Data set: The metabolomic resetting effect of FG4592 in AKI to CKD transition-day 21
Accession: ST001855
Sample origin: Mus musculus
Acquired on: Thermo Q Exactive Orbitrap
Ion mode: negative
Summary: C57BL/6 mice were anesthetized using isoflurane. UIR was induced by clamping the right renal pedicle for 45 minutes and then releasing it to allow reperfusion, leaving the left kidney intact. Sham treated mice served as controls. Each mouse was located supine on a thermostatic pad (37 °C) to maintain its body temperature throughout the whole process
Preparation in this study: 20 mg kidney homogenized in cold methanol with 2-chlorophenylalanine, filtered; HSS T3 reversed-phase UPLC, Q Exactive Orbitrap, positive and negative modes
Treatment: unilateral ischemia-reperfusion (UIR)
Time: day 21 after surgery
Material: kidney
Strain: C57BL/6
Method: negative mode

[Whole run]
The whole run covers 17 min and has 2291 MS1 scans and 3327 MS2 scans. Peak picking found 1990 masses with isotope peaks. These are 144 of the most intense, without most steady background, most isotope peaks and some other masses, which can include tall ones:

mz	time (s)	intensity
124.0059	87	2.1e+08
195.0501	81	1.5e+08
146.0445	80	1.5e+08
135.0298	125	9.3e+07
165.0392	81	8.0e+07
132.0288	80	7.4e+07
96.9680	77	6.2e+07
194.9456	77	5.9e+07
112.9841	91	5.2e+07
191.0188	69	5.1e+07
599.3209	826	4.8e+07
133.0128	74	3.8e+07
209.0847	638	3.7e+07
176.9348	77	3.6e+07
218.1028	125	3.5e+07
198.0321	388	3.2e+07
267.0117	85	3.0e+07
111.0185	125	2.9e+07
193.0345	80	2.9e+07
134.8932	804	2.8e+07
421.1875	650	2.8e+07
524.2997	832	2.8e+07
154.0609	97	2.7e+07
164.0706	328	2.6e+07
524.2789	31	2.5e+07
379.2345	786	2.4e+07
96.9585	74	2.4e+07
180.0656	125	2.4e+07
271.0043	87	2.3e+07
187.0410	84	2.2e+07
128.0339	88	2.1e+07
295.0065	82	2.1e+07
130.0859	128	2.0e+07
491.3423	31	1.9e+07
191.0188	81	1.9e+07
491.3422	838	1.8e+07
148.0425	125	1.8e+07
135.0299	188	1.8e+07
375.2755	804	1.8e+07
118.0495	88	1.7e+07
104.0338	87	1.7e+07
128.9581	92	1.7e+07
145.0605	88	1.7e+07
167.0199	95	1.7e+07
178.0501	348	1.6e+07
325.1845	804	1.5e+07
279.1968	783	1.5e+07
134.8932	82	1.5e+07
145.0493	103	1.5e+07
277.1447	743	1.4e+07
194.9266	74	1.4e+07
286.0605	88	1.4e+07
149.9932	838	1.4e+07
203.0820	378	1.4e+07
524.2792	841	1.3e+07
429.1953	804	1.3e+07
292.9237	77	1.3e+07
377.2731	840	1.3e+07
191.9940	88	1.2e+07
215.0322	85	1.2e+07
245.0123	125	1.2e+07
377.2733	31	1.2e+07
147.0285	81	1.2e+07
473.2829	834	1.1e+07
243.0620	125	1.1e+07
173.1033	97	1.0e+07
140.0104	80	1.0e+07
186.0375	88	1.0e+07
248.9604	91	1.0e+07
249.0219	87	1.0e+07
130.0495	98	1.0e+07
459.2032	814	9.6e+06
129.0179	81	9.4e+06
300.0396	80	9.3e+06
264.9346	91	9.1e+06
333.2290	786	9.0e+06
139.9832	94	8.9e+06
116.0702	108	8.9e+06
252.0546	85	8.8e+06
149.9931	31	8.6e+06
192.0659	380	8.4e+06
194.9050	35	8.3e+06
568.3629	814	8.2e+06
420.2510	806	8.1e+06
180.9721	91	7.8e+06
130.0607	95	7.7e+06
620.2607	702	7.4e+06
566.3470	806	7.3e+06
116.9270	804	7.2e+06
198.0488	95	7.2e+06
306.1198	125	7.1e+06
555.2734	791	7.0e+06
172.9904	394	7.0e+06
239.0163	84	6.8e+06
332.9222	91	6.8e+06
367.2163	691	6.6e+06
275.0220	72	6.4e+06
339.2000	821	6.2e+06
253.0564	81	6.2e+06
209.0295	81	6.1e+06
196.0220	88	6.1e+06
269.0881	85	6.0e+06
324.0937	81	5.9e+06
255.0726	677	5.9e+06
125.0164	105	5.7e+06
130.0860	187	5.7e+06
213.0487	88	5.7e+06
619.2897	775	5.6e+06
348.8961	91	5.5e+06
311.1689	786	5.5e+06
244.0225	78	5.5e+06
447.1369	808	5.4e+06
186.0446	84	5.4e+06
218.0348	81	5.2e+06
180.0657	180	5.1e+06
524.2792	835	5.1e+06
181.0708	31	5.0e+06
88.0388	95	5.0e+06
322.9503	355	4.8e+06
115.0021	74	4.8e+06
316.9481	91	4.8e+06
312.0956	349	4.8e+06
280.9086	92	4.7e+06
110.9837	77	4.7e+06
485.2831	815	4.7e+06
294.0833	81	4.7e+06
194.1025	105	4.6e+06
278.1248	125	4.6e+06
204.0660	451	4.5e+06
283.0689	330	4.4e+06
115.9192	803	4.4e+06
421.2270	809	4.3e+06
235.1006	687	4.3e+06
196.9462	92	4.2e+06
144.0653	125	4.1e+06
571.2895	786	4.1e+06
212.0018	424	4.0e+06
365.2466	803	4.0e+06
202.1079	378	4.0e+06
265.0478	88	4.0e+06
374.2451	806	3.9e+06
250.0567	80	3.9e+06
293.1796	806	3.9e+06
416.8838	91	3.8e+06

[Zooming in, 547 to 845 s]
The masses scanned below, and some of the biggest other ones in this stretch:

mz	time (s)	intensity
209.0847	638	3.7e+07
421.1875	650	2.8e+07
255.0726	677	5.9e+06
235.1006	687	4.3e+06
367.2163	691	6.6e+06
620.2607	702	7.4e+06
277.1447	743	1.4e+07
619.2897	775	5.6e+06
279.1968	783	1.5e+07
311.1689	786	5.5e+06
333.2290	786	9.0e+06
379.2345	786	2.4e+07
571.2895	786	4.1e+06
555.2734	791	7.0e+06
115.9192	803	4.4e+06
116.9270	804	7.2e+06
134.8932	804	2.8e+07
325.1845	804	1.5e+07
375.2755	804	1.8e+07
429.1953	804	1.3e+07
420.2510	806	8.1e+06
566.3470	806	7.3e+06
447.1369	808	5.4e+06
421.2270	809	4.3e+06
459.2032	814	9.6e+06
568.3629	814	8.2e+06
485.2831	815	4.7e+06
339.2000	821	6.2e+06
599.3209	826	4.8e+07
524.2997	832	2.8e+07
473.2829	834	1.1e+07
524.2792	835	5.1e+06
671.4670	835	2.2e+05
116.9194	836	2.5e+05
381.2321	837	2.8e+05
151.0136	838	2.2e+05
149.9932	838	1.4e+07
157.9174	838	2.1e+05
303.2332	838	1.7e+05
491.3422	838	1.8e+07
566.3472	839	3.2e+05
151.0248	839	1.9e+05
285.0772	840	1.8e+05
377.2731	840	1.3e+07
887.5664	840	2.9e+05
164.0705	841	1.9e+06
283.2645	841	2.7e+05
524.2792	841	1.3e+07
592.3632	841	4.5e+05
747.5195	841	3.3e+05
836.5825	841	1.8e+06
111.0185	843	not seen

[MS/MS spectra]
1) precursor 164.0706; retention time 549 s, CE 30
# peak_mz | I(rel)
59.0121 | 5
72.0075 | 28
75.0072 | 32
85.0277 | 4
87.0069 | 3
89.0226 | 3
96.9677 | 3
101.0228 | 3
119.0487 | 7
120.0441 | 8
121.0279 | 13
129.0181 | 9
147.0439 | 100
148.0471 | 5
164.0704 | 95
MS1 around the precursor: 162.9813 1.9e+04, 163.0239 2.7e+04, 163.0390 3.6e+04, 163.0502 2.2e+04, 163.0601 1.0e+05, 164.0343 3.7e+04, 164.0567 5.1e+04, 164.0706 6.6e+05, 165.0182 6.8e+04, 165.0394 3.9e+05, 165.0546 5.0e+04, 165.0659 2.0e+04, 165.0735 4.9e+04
Tentatively Phenylalanine, NC(Cc1ccccc1)C(=O)O (C9H11NO2, [M-H]-).
Structure candidates for C9H11NO2 [M-H]-, most likely first: Phenylalanine, NC(Cc1ccccc1)C(=O)O: 53% | not listed: 47%
Peak formulas, by exact mass: m/z 164.0704 C9H10NO2- (precursor) | m/z 147.0439 C9H7O2- | m/z 121.0279 C7H5O2- | m/z 120.0441 C7H6NO- | m/z 119.0487 C8H7O- | m/z 72.0075 C2H2NO2- | m/z 59.0121 C2H3O2-

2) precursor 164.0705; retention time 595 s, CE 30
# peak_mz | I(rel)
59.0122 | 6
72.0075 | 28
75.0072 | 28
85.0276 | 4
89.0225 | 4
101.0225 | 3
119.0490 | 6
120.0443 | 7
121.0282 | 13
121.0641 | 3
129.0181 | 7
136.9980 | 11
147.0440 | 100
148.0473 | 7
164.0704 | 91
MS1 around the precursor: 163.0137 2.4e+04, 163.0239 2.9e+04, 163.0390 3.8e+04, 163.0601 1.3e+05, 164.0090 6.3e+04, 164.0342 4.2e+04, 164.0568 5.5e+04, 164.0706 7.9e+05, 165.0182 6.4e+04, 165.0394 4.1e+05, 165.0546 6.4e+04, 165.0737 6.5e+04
Tentatively Phenylalanine, NC(Cc1ccccc1)C(=O)O (C9H11NO2, [M-H]-). Likely class: Carboxylic acids and derivatives.
Structure candidates for C9H11NO2 [M-H]-, most likely first: Phenylalanine, NC(Cc1ccccc1)C(=O)O: 53% | not listed: 47%
Peak formulas, by exact mass: m/z 164.0704 C9H10NO2- (precursor) | m/z 147.0440 C9H7O2- | m/z 121.0282 C7H5O2- | m/z 120.0443 C7H6NO- | m/z 119.0490 C8H7O- | m/z 72.0075 C2H2NO2- | m/z 59.0122 C2H3O2-

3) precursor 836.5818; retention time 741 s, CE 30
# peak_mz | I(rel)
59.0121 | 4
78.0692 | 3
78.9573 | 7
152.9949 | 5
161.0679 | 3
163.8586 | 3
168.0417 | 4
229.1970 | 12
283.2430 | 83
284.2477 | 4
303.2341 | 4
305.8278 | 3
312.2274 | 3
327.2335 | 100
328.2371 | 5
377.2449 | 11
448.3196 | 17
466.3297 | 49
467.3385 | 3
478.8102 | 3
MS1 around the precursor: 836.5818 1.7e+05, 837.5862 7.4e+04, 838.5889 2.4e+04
Composition C47H83NO9P-; not identified further. Likely class: Glycerophospholipids. A better scan would help confirm this.
Peak formulas, by exact mass: m/z 283.2430 C21H31- | m/z 152.9949 C3H6O5P- | m/z 78.9573 O3P- | m/z 59.0121 C2H3O2-

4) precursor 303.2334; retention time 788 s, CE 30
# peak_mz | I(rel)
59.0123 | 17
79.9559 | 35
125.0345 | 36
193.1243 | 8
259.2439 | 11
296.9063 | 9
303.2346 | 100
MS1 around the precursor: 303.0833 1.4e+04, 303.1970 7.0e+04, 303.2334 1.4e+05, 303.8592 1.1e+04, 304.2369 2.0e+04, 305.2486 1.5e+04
Neutral losses: CO2 to 259.2439. Small ions: 59.0123 C2H3O2-. No formula scored well. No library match.

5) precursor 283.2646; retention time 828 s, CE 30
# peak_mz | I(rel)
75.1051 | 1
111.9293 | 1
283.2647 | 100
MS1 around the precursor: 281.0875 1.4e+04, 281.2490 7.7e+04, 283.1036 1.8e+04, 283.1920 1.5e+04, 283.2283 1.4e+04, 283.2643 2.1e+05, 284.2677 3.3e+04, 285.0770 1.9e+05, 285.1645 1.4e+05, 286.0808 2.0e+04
Composition C18H35O2-; not identified further. Possibly formed in the source.

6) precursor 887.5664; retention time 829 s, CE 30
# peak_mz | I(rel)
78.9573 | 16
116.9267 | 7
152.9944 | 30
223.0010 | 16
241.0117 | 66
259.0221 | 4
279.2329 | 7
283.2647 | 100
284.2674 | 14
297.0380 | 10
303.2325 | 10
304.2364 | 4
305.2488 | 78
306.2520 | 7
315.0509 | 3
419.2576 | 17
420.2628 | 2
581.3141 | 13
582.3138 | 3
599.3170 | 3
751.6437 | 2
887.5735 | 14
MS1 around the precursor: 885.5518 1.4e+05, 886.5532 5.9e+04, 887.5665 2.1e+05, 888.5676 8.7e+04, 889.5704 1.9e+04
The fragments point to phosphatidylinositol: PI 18:0_20:3, C47H85O13P, [M-H]-.
Peak formulas, by exact mass: m/z 305.2488 C20H33O2- | m/z 303.2325 C20H31O2- | m/z 279.2329 C18H31O2- | m/z 152.9944 C3H6O5P- | m/z 78.9573 O3P-

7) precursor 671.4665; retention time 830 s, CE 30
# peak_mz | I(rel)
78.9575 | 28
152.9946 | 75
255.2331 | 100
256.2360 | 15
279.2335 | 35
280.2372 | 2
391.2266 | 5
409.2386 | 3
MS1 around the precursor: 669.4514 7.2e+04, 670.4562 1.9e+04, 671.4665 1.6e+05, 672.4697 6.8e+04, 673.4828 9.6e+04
phosphatidic acid; PA 16:0_18:2; C37H69O8P; [M-H]-.
Peak formulas, by exact mass: m/z 255.2331 C16H31O2- | m/z 152.9946 C3H6O5P- | m/z 78.9575 O3P-

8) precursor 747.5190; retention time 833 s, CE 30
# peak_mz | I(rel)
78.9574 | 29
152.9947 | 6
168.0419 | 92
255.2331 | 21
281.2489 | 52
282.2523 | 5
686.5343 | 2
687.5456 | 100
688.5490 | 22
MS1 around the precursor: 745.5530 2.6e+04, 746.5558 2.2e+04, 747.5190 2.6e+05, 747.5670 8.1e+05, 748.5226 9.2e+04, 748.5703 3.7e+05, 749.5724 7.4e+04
Composition C40H76O10P-; not identified further. The spectrum may be mixed.

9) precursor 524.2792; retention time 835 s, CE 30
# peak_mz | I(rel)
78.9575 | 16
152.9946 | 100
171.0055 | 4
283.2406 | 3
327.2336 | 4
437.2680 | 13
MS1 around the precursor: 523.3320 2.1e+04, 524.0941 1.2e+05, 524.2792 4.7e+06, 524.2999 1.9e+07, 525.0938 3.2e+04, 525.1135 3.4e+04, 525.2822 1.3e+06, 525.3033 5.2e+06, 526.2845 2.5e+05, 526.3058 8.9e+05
C27H43NO7P-; most likely C27H44NO7P as [M-H]-. No structure assigned. Likely class: Glycerophospholipids. The spectrum may be mixed.
Peak formulas, by exact mass: m/z 152.9946 C3H6O5P- | m/z 78.9575 O3P-

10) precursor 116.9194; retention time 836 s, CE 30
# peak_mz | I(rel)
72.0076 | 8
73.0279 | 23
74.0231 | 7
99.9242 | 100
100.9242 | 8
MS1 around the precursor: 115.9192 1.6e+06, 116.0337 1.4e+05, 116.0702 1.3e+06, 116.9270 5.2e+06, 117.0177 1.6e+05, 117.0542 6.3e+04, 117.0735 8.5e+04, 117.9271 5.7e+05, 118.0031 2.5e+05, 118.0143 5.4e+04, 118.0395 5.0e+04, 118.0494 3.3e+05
No formula scored well. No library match. The spectrum may be mixed.

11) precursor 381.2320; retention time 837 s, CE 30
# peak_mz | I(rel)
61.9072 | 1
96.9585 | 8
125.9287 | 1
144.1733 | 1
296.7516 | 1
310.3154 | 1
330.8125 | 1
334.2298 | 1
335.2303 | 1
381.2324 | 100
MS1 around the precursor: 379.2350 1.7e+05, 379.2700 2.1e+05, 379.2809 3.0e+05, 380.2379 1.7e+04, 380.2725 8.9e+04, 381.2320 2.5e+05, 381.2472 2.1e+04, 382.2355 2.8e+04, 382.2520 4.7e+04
Small ions: 144.1733 C9H22N-. Tentative formulas, best first: C18H37O6S-, score 0.10. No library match.

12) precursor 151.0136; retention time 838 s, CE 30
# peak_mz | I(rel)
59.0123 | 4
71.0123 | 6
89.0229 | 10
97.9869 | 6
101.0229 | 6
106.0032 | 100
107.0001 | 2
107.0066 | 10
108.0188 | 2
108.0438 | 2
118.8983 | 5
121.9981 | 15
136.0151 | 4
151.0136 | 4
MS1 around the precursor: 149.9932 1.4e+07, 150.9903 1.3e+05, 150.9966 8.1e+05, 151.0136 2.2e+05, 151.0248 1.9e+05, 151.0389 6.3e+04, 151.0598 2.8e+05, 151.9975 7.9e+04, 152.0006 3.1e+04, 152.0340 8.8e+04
Small ions: 89.0229 C3H5O3-, 71.0123 C3H3O2-. No formula scored well. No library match. The spectrum may be mixed.

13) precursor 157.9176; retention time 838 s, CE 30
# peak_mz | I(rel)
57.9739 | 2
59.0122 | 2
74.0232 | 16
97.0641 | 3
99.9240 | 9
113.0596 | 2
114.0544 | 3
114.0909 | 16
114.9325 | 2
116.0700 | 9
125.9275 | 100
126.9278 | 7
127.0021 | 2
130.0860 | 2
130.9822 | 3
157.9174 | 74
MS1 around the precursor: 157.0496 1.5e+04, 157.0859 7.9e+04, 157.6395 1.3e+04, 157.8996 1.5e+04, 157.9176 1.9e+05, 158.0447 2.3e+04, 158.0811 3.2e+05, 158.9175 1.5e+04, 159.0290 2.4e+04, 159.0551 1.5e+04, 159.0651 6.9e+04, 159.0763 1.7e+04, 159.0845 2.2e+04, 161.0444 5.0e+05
No formula scored well. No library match. The spectrum may be mixed.

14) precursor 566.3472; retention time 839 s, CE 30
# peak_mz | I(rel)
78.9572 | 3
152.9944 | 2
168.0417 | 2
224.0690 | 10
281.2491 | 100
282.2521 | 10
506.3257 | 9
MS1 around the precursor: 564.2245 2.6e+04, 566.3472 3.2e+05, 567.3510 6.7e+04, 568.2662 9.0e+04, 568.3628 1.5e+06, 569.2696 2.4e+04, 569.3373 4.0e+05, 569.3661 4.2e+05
Composition C27H53NO9P-; not identified further.

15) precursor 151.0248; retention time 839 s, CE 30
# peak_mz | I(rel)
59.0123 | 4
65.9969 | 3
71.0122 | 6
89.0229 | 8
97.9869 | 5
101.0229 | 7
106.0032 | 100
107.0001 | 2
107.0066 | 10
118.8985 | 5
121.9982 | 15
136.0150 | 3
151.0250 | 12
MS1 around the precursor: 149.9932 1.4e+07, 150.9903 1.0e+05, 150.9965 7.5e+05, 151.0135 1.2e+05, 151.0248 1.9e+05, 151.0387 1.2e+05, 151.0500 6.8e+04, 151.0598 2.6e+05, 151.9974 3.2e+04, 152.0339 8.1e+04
Neutral losses: CH3NO to 106.0032. Tentative formulas, best first: C5H3N4O2-, score 0.88. Assuming C5H3N4O2-: peaks explained: 121.9982 C4N3O2-, 106.0032 C4N3O-. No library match. The spectrum may be mixed.

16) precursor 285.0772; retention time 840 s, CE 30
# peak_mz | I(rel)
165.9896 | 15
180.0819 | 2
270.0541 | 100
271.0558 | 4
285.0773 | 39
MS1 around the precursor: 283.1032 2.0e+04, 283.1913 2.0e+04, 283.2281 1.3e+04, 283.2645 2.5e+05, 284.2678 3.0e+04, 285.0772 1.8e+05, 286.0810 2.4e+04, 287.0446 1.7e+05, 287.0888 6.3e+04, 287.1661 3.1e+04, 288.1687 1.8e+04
Reads as iron adduct ion (FeC13H20NONa-).

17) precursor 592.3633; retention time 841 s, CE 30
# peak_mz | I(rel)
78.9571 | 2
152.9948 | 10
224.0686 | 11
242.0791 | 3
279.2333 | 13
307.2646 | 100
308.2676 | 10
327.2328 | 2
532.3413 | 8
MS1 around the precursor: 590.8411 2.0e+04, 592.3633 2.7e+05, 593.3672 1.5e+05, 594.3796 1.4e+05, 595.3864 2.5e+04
Tentative formulas, best first: C29H55NO9P-, score 0.14. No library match.

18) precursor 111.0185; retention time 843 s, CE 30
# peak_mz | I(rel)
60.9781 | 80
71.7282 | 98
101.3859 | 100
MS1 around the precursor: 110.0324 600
Tentative composition C4H3N2O2-. Another ion of the same compound would help confirm this. Much of the strong signal is not assigned to this ion.

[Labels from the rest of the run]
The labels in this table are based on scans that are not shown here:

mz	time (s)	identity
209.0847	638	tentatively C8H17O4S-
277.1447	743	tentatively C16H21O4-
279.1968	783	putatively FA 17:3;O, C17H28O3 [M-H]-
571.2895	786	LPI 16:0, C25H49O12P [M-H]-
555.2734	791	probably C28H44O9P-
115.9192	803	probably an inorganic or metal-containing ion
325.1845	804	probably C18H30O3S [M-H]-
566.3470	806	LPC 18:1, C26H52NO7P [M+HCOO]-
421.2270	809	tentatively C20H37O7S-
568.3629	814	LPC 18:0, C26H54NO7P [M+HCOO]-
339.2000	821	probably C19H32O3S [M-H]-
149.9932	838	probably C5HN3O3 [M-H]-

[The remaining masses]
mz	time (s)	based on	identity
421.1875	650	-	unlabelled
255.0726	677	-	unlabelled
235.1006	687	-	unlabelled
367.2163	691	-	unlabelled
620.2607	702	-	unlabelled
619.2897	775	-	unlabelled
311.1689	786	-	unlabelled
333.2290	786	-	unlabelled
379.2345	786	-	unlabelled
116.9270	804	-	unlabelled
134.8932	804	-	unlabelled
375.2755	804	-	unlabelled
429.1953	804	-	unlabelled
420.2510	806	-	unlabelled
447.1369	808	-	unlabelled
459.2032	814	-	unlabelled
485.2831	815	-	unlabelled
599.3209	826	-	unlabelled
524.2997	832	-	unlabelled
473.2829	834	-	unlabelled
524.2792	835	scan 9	probably C27H44NO7P [M-H]- (the spectrum may be mixed)
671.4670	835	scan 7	PA 16:0_18:2, C37H69O8P [M-H]-
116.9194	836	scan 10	unlabelled
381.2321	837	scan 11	unlabelled
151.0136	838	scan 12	unlabelled
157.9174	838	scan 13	unlabelled
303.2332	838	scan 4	unlabelled
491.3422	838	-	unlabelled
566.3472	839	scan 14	probably C27H53NO9P-
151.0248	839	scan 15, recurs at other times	unlabelled (perhaps background, or a peak's tail)
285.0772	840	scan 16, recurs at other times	probably an iron adduct ion (perhaps background, or a peak's tail)
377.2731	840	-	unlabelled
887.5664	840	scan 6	PI 18:0_20:3, C47H85O13P [M-H]-
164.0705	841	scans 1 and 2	tentatively Phenylalanine, C9H11NO2 [M-H]-
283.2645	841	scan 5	probably C18H35O2-
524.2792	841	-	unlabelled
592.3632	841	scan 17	unlabelled
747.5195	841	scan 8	probably C40H76O10P- (the spectrum may be mixed)
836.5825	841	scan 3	probably C47H83NO9P-
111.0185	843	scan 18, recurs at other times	tentatively C4H3N2O2- (the spectrum may be mixed) (not in the survey scan, so doubtful) (perhaps background, or a peak's tail)